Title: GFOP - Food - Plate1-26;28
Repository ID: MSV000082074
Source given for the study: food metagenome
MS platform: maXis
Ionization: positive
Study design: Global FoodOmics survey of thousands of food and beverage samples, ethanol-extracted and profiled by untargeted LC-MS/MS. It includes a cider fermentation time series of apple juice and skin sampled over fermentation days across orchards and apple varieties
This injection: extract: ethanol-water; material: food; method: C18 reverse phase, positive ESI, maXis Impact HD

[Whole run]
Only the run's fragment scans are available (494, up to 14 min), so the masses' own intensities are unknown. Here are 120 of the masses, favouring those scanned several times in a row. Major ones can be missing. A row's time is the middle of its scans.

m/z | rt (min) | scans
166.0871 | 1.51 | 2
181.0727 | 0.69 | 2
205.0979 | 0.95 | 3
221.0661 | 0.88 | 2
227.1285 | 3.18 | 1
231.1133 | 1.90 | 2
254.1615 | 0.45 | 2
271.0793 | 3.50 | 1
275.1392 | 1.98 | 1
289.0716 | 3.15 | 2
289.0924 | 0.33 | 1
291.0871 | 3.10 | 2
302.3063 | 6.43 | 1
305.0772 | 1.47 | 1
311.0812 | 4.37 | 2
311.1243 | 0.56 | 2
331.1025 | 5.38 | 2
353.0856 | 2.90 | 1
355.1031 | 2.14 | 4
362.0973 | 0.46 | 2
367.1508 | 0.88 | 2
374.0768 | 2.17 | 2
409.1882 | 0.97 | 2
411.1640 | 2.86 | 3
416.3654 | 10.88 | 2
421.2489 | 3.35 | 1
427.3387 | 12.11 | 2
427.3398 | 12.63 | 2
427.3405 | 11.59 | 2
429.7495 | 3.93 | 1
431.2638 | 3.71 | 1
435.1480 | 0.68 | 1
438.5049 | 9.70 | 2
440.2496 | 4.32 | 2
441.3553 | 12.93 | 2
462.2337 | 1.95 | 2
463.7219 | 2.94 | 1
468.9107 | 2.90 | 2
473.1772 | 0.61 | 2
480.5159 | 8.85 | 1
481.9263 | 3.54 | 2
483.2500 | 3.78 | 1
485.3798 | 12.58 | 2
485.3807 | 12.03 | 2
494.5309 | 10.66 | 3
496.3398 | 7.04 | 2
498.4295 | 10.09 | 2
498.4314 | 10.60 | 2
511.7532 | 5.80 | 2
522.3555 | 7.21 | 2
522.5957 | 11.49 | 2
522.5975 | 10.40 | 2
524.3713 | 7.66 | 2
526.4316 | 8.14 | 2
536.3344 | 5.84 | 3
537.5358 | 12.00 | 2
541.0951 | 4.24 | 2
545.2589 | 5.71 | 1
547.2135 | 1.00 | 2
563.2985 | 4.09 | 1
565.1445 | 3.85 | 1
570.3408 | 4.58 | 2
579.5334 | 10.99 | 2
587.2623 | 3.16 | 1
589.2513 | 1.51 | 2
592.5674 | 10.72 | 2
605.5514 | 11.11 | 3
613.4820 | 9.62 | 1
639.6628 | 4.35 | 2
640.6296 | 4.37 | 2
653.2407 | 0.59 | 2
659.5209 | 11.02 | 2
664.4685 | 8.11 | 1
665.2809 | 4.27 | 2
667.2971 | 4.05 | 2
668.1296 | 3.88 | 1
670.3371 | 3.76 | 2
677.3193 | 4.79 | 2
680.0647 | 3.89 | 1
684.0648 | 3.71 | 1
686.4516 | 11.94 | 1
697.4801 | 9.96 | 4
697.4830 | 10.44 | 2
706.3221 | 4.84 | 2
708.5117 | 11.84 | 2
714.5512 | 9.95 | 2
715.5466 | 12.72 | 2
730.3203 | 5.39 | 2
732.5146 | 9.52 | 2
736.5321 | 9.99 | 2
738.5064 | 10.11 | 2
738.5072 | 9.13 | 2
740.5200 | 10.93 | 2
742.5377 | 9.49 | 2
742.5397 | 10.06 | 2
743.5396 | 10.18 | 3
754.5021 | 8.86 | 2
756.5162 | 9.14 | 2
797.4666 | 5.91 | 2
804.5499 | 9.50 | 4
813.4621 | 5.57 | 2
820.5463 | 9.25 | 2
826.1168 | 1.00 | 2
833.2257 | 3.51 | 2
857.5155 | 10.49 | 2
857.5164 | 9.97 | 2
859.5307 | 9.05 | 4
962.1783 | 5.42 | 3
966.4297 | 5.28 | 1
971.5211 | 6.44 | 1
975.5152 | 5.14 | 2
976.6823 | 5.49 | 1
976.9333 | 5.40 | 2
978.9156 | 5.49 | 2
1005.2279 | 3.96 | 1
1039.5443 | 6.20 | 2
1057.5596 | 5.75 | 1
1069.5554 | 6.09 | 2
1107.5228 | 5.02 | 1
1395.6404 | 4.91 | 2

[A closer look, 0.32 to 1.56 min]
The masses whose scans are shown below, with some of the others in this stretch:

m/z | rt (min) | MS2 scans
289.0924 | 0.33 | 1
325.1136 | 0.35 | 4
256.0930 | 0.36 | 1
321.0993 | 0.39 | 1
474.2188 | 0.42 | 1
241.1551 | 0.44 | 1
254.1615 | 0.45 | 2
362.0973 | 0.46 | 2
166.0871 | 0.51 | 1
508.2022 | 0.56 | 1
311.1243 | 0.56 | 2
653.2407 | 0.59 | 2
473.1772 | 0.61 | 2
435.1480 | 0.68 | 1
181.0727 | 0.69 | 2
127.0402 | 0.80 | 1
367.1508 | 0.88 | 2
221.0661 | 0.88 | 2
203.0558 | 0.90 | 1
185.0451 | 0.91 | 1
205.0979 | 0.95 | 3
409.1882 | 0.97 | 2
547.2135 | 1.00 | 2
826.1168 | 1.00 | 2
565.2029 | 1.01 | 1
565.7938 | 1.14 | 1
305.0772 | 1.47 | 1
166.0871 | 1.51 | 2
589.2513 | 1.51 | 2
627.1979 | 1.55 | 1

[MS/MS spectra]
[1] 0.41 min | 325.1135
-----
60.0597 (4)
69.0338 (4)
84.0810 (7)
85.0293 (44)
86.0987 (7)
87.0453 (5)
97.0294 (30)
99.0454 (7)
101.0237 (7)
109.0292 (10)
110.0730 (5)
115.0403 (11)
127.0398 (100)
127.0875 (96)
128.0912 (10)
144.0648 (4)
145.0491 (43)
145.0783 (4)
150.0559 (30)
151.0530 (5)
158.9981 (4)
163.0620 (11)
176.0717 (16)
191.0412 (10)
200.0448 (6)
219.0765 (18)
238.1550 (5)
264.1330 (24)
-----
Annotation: Composition C12H21O10+; not identified further. (p = 1.00).
Peak assignments: 145.0491: C6H9O4+ | 127.0398: C6H7O3+ | 115.0403: C5H7O3+ | 109.0292: C6H5O2+ | 101.0237: C4H5O3+ | 99.0454: C5H7O2+ | 97.0294: C5H5O2+ | 87.0453: C4H7O2+ | 85.0293: C4H5O2+ | 69.0338: C4H5O+

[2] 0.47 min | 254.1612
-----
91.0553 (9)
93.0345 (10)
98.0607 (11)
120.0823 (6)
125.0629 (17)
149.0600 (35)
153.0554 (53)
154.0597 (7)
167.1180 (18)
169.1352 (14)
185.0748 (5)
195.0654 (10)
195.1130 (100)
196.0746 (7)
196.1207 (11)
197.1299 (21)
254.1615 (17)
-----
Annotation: Tentatively Verpacamide A, NC(N)=NCCCC1NC(=O)C2CCCN2C1=O or a related isomer (C11H19N5O2, [M+H]+). This scan alone may not settle the call. (p = 0.57).
Peak assignments: 254.1615: precursor | 197.1299: C10H17N2O2+ (loss of CH3N3) | 196.1207: C8H14N5O+ (loss of C3H6O) | 195.1130: C10H15N2O2+ (loss of CH5N3) | 169.1352: C9H17N2O+ (loss of C2H3N3O) | 167.1180: C9H15N2O+ (loss of C2H5N3O) | 98.0607: C5H8NO+ | 93.0345: C6H5O+ | 91.0553: C7H7+

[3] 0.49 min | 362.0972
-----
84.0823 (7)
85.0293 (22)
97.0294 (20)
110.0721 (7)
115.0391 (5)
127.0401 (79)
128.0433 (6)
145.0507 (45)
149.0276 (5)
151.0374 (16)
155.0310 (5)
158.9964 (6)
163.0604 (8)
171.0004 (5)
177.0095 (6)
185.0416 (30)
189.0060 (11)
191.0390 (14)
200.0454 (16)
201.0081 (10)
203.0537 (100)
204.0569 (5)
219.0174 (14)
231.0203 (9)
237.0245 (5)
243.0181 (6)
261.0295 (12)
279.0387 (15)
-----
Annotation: Precursor loses C6H10O5 to 200.0454. Small ions: 127.0401 C6H7O3+, 115.0391 C5H7O3+, 97.0294 C5H5O2+, 85.0293 C4H5O2+. No formula scored well. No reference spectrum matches.

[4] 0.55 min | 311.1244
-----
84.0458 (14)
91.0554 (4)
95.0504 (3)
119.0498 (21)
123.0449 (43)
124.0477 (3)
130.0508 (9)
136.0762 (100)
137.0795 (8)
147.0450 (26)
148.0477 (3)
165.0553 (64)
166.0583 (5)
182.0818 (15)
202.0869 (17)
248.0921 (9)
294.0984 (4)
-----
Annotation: Putatively Glutamyltyrosine (C14H18N2O6, [M+H]+): NC(CCC(=O)NC(Cc1ccc(O)cc1)C(=O)O)C(=O)O. (Organic acids and derivatives / Carboxylic acids and derivatives).
Peak assignments: 294.0984: C14H16NO6+ (loss of NH3) | 248.0921: C13H14NO4+ (loss of CH5NO2) | 202.0869: C12H12NO2+ | 182.0818: C9H12NO3+ from *NC(Cc1ccc(O)cc1)C(=O)O | 165.0553: C9H9O3+ from *C(Cc1ccc(O)cc1)C(=O)O | 147.0450: C9H7O2+ | 136.0762: C8H10NO+ tyrosine immonium | 130.0508: C5H8NO3+ from *C(=O)CCC(N)C(=O)O | 123.0449: C7H7O2+ | 119.0498: C8H7O+ | 95.0504: C6H7O+ from *c1ccc(O)cc1 | 91.0554: C7H7+ benzyl/tropylium

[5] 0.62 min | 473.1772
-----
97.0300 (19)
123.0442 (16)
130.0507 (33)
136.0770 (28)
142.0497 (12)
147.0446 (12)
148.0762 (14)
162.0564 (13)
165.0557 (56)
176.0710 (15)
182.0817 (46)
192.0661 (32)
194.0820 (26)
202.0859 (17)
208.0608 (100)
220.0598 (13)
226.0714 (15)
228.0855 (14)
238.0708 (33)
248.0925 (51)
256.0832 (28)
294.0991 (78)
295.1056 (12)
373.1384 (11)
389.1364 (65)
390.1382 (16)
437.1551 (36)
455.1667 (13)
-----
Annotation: Ion C20H29N2O11+, likely [M+H]+ of C20H28N2O11; structure open. (p = 0.97). Class: Carboxylic acids and derivatives.
Peak assignments: 455.1667: C20H27N2O10+ (loss of H2O) | 437.1551: C20H25N2O9+ (loss of 2 H2O) | 389.1364: C19H21N2O7+ | 373.1384: C16H23NO9+• | 295.1056: C14H17NO6+• | 294.0991: C14H16NO6+ | 256.0832: C11H14NO6+ | 248.0925: C13H14NO4+ | 238.0708: C11H12NO5+ | 226.0714: C10H12NO5+ | 208.0608: C10H10NO4+ | 202.0859: C12H12NO2+ | 194.0820: C10H12NO3+ | 192.0661: C10H10NO3+ | 182.0817: C9H12NO3+ | 176.0710: C10H10NO2+ | 165.0557: C9H9O3+ | 162.0564: C9H8NO2+ | 148.0762: C9H10NO+ | 147.0446: C9H7O2+ | 142.0497: C6H8NO3+ | 136.0770: C8H10NO+ | 130.0507: C5H8NO3+ | 123.0442: C7H7O2+
Chance of each structure for C20H28N2O11 [M+H]+: 0.12 O=C(CCC(NCC(=O)C(O)C(O)C(O)CO)C(=O)O)NC(Cc1ccc(O)cc1)C(=O)O (in silico) | 0.88 not listed

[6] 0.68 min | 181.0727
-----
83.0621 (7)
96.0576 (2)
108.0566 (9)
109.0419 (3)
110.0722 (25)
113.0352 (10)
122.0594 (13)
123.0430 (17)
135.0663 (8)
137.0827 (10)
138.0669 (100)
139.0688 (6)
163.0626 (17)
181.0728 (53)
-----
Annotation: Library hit: Theobromine; C7H8N4O2; [M+H]+; c12c(=O)[nH]c(=O)n(C)c1ncn2C. Belongs to Imidazopyrimidines.
Peak assignments: 181.0728: precursor | 163.0626: C7H7N4O+ (loss of H2O) | 138.0669: C6H8N3O+ (loss of HNCO) | 137.0827: C6H9N4+ (loss of CO2) | 135.0663: C6H7N4+ (loss of CH2O2) | 123.0430: C5H5N3O+• | 122.0594: C5H6N4+• | 113.0352: C4H5N2O2+ (loss of C3H4N2) | 110.0722: C5H8N3+ (loss of C2HNO2) | 108.0566: C5H6N3+ (loss of C2H3NO2)

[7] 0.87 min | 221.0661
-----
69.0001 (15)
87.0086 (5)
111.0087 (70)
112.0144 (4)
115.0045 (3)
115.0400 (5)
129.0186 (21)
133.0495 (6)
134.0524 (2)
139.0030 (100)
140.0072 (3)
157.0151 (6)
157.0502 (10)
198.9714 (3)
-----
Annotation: Ion C8H13O7+, likely [M+H]+ of C8H12O7; structure open. (p = 1.00). Class: Carboxylic acids and derivatives.
Peak assignments: 157.0502: C7H9O4+ (loss of CH2O2 + H2O) | 133.0495: C5H9O4+ (loss of C3H4O3) | 129.0186: C5H5O4+ (loss of C3H8O3) | 115.0400: C5H7O3+ | 111.0087: C5H3O3+ | 87.0086: C3H3O3+
Chance of each structure for C8H12O7 [M+H]+: 0.40 2-(2-ethoxy-2-oxoethyl)-2-hydroxybutanedioic acid, CCOC(=O)CC(O)(CC(=O)O)C(=O)O | 0.04 Citronensauredimethylester, COC(=O)CC(O)(CC(=O)OC)C(=O)O | 0.03 3-ethoxycarbonyl-3-hydroxypentanedioic acid, CCOC(=O)C(O)(CC(=O)O)CC(=O)O | 0.53 not listed

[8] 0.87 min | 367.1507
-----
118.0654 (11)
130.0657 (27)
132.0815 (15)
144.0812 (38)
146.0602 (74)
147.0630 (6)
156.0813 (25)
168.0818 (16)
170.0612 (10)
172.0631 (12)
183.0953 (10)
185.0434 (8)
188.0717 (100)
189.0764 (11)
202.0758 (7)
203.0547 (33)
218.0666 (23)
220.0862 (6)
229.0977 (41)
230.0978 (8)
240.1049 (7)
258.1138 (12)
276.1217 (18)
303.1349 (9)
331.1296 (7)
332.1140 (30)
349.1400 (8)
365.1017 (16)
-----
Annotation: [M+H]+ of C17H22N2O7. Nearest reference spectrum 1-beta-D-Glucopyranosyl-L-tryptophan, NC(Cc1cn(C2OC(CO)C(O)C(O)C2O)c2ccccc12)C(=O)O; the fit is partial, so an isomer is as likely. Compound class: Nucleoside and nucleotide analogues.
Peak assignments: 332.1140: C17H18NO6+ (loss of H2O + NH3) | 303.1349: C16H19N2O4+ (loss of CH2O2 + H2O) | 258.1138: C15H16NO3+ | 229.0977: C13H13N2O2+ | 218.0666: C8H12NO6+ | 188.0717: C11H10NO2+ | 172.0631: C10H8N2O+• | 170.0612: C11H8NO+ | 168.0818: C12H10N+ | 156.0813: C11H10N+ | 146.0602: C9H8NO+ | 144.0812: C10H10N+ | 132.0815: C9H10N+ | 130.0657: C9H8N+ | 118.0654: C8H8N+

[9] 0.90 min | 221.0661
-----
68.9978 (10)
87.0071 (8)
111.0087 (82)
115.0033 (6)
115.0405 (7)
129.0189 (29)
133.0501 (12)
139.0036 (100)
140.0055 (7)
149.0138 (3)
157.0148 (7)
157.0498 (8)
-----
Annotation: Ion C8H13O7+, likely [M+H]+ of C8H12O7; structure open. (p = 1.00). Class: Carboxylic acids and derivatives.
Peak assignments: 157.0498: C7H9O4+ (loss of CH2O2 + H2O) | 133.0501: C5H9O4+ (loss of C3H4O3) | 129.0189: C5H5O4+ (loss of C3H8O3) | 115.0033: C4H3O4+ | 111.0087: C5H3O3+ | 87.0071: C3H3O3+ | 68.9978: C3HO2+
Chance of each structure for C8H12O7 [M+H]+: 0.40 2-(2-ethoxy-2-oxoethyl)-2-hydroxybutanedioic acid, CCOC(=O)CC(O)(CC(=O)O)C(=O)O | 0.04 Citronensauredimethylester, COC(=O)CC(O)(CC(=O)OC)C(=O)O | 0.03 3-ethoxycarbonyl-3-hydroxypentanedioic acid, CCOC(=O)C(O)(CC(=O)O)CC(=O)O | 0.53 not listed

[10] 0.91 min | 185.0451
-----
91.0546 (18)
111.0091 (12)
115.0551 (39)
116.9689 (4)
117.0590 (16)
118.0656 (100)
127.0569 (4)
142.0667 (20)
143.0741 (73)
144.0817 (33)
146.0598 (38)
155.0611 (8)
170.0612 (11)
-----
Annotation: Ion formula probably C8H9O5+. This scan alone may not settle the call. Much of the strong signal is not assigned to this ion.

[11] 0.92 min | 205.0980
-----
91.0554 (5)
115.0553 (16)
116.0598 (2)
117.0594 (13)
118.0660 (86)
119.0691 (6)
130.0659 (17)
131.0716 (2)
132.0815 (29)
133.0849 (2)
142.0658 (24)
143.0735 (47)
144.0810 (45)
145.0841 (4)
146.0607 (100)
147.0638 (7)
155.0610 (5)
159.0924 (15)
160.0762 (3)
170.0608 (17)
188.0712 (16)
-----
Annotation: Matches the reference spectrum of Tryptophan. Formula C11H12N2O2, ion [M+H]+, structure NC(Cc1c[nH]c2ccccc12)C(=O)O. (Indoles and derivatives).
Peak assignments: 188.0712: C11H10NO2+ (loss of NH3) | 170.0608: C11H8NO+ (loss of H2O + NH3) | 159.0924: C10H11N2+ tryptophan immonium | 146.0607: C9H8NO+ (loss of C2H5NO) | 144.0810: C10H10N+ (loss of CH3NO2) | 143.0735: C10H9N+• | 142.0658: C10H8N+ (loss of CH5NO2) | 132.0815: C9H10N+ from *Cc1c[nH]c2ccccc12 | 130.0659: C9H8N+ indolylmethyl (quinolinium) | 118.0660: C8H8N+ from *c1c[nH]c2ccccc12 | 115.0553: C9H7+ (loss of C2H6N2O2) | 91.0554: C7H7+

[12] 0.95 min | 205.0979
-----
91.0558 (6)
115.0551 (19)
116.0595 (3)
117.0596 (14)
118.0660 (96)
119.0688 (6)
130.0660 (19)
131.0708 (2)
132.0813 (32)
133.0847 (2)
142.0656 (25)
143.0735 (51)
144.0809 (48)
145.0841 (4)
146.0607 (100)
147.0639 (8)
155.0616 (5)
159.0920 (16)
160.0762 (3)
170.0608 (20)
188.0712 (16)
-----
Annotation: [M+H]+ of Tryptophan (C11H12N2O2); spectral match. NC(Cc1c[nH]c2ccccc12)C(=O)O. Compound class: Indoles and derivatives.
Peak assignments: 188.0712: C11H10NO2+ (loss of NH3) | 170.0608: C11H8NO+ (loss of H2O + NH3) | 159.0920: C10H11N2+ tryptophan immonium | 146.0607: C9H8NO+ (loss of C2H5NO) | 144.0809: C10H10N+ (loss of CH3NO2) | 143.0735: C10H9N+• | 142.0656: C10H8N+ (loss of CH5NO2) | 132.0813: C9H10N+ from *Cc1c[nH]c2ccccc12 | 130.0660: C9H8N+ indolylmethyl (quinolinium) | 118.0660: C8H8N+ from *c1c[nH]c2ccccc12 | 115.0551: C9H7+ (loss of C2H6N2O2)

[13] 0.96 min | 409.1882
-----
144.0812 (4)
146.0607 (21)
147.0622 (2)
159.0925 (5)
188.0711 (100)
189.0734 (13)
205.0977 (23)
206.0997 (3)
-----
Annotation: Elutes with scan 11, and together they fit one molecule, C11H12N2O2, as [M+H]+ there and [2M+H]+ here. That would make the ion C22H25N4O4+.
Peak assignments: 205.0977: C11H13N2O2+ | 188.0711: C11H10NO2+ | 159.0925: C10H11N2+ | 146.0607: C9H8NO+ | 144.0812: C10H10N+

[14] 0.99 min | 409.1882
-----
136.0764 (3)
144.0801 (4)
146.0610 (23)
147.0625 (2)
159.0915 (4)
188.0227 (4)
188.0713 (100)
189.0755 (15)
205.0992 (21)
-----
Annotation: Appears at about the same time as scan 11, and the two masses fit one molecule, C11H12N2O2, as [M+H]+ there and [2M+H]+ here. The ion is then C22H25N4O4+.
Peak assignments: 188.0713: C11H10NO2+ | 159.0915: C10H11N2+ | 146.0610: C9H8NO+

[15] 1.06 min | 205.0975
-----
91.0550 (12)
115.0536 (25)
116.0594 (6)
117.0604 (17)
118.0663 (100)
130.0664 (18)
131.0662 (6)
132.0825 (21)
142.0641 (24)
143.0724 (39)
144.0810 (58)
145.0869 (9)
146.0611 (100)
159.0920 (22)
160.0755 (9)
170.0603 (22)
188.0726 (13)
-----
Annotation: Tryptophan, C11H12N2O2, [M+H]+, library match (level 2). SMILES NC(Cc1c[nH]c2ccccc12)C(=O)O. Class: Organoheterocyclic compounds > Indoles and derivatives.
Peak assignments: 170.0603: C11H8NO+ (loss of H2O + NH3) | 159.0920: C10H11N2+ tryptophan immonium | 146.0611: C9H8NO+ (loss of C2H5NO) | 144.0810: C10H10N+ (loss of CH3NO2) | 130.0664: C9H8N+ indolylmethyl (quinolinium) | 118.0663: C8H8N+ from *c1c[nH]c2ccccc12 | 91.0550: C7H7+

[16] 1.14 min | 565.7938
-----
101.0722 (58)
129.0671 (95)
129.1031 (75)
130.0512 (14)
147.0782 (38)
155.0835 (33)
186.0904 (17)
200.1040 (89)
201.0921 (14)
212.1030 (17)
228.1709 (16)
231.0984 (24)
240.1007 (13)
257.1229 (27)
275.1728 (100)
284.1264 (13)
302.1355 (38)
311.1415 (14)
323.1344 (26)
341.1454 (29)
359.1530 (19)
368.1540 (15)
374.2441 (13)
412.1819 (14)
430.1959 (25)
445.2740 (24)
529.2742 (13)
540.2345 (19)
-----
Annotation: Small ions: 130.0512 C5H8NO3+, 129.1031 C6H13N2O+, 101.0722 C4H9N2O+. No formula scored well. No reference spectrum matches.

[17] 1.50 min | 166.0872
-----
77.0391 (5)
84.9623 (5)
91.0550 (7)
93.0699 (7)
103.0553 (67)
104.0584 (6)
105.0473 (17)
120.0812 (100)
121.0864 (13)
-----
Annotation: Best structure, with high confidence: Phenylalanine, NC(Cc1ccccc1)C(=O)O (C9H11NO2, [M+H]+). (p = 0.93). Class: Carboxylic acids and derivatives.
Peak assignments: 120.0812: C8H10N+ phenylalanine immonium | 103.0553: C8H7+ (loss of CH5NO2) | 93.0699: C7H9+ from *Cc1ccccc1 | 91.0550: C7H7+ benzyl/tropylium | 77.0391: C6H5+ phenyl
Chance of each structure for C9H11NO2 [M+H]+: 0.93 Phenylalanine, NC(Cc1ccccc1)C(=O)O | 0.07 not listed

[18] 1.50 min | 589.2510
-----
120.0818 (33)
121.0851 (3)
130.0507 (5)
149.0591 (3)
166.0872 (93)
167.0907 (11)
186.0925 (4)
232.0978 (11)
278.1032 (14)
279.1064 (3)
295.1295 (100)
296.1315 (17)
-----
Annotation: Composition C28H37N4O10+; not identified further. (p = 1.00). Class: Carboxylic acids and derivatives.
Peak assignments: 295.1295: C14H19N2O5+ | 278.1032: C14H16NO5+ | 232.0978: C13H14NO3+ | 166.0872: C9H12NO2+ | 130.0507: C5H8NO3+ | 120.0818: C8H10N+

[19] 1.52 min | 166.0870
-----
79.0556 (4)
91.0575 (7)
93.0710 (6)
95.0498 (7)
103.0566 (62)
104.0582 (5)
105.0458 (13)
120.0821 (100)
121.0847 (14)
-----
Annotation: Neutral formula C9H11NO2 ([M+H]+); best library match Phenylalanine, SMILES NC(Cc1ccccc1)C(=O)O. Belongs to Carboxylic acids and derivatives.
Peak assignments: 120.0821: C8H10N+ phenylalanine immonium | 95.0498: C6H7O+ (loss of C3H5NO) | 93.0710: C7H9+ from *Cc1ccccc1

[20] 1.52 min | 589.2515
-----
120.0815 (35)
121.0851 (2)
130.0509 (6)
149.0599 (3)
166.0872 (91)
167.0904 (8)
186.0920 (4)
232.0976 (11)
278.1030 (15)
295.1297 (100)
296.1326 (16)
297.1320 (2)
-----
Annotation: Composition C28H37N4O10+; not identified further. (p = 1.00). Class: Carboxylic acids and derivatives.
Peak assignments: 295.1297: C14H19N2O5+ | 278.1030: C14H16NO5+ | 232.0976: C13H14NO3+ | 186.0920: C12H12NO+ | 166.0872: C9H12NO2+ | 130.0509: C5H8NO3+ | 120.0815: C8H10N+

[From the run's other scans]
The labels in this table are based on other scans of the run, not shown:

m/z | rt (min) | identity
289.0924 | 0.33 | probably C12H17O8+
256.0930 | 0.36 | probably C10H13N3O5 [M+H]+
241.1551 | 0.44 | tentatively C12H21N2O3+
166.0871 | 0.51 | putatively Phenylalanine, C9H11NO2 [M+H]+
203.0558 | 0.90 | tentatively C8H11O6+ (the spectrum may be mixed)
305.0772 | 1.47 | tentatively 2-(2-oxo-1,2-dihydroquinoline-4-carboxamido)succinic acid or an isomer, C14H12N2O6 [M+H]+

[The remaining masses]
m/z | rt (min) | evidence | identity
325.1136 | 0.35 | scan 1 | C12H21O10+
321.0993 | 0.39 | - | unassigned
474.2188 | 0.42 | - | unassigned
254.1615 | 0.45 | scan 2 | tentatively Verpacamide A or an isomer, C11H19N5O2 [M+H]+
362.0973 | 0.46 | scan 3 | unassigned
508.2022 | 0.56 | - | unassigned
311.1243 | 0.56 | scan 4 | putatively Glutamyltyrosine, C14H18N2O6 [M+H]+
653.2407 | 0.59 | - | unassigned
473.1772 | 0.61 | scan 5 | probably C20H28N2O11 [M+H]+
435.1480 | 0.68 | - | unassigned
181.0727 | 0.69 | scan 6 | putatively Theobromine, C7H8N4O2 [M+H]+
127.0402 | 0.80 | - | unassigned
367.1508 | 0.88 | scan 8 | tentatively 1-beta-D-Glucopyranosyl-L-tryptophan or an isomer, C17H22N2O7 [M+H]+
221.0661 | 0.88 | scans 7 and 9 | probably C8H12O7 [M+H]+
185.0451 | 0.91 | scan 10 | tentatively C8H9O5+ (the spectrum may be mixed)
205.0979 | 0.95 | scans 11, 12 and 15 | putatively Tryptophan, C11H12N2O2 [M+H]+
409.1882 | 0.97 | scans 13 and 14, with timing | probably [2M+H]+ of the molecule that gives 205.0979 (putatively Tryptophan)
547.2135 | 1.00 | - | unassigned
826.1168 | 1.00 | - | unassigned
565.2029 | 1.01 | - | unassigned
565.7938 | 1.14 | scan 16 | unassigned
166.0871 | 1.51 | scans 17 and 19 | Phenylalanine, C9H11NO2 [M+H]+
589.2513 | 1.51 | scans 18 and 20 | C28H37N4O10+
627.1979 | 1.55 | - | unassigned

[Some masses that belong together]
- At 0.95 min, 2 masses probably come from one molecule, putatively Tryptophan (C11H12N2O2): 205.0979 [M+H]+ and 409.1882 [2M+H]+.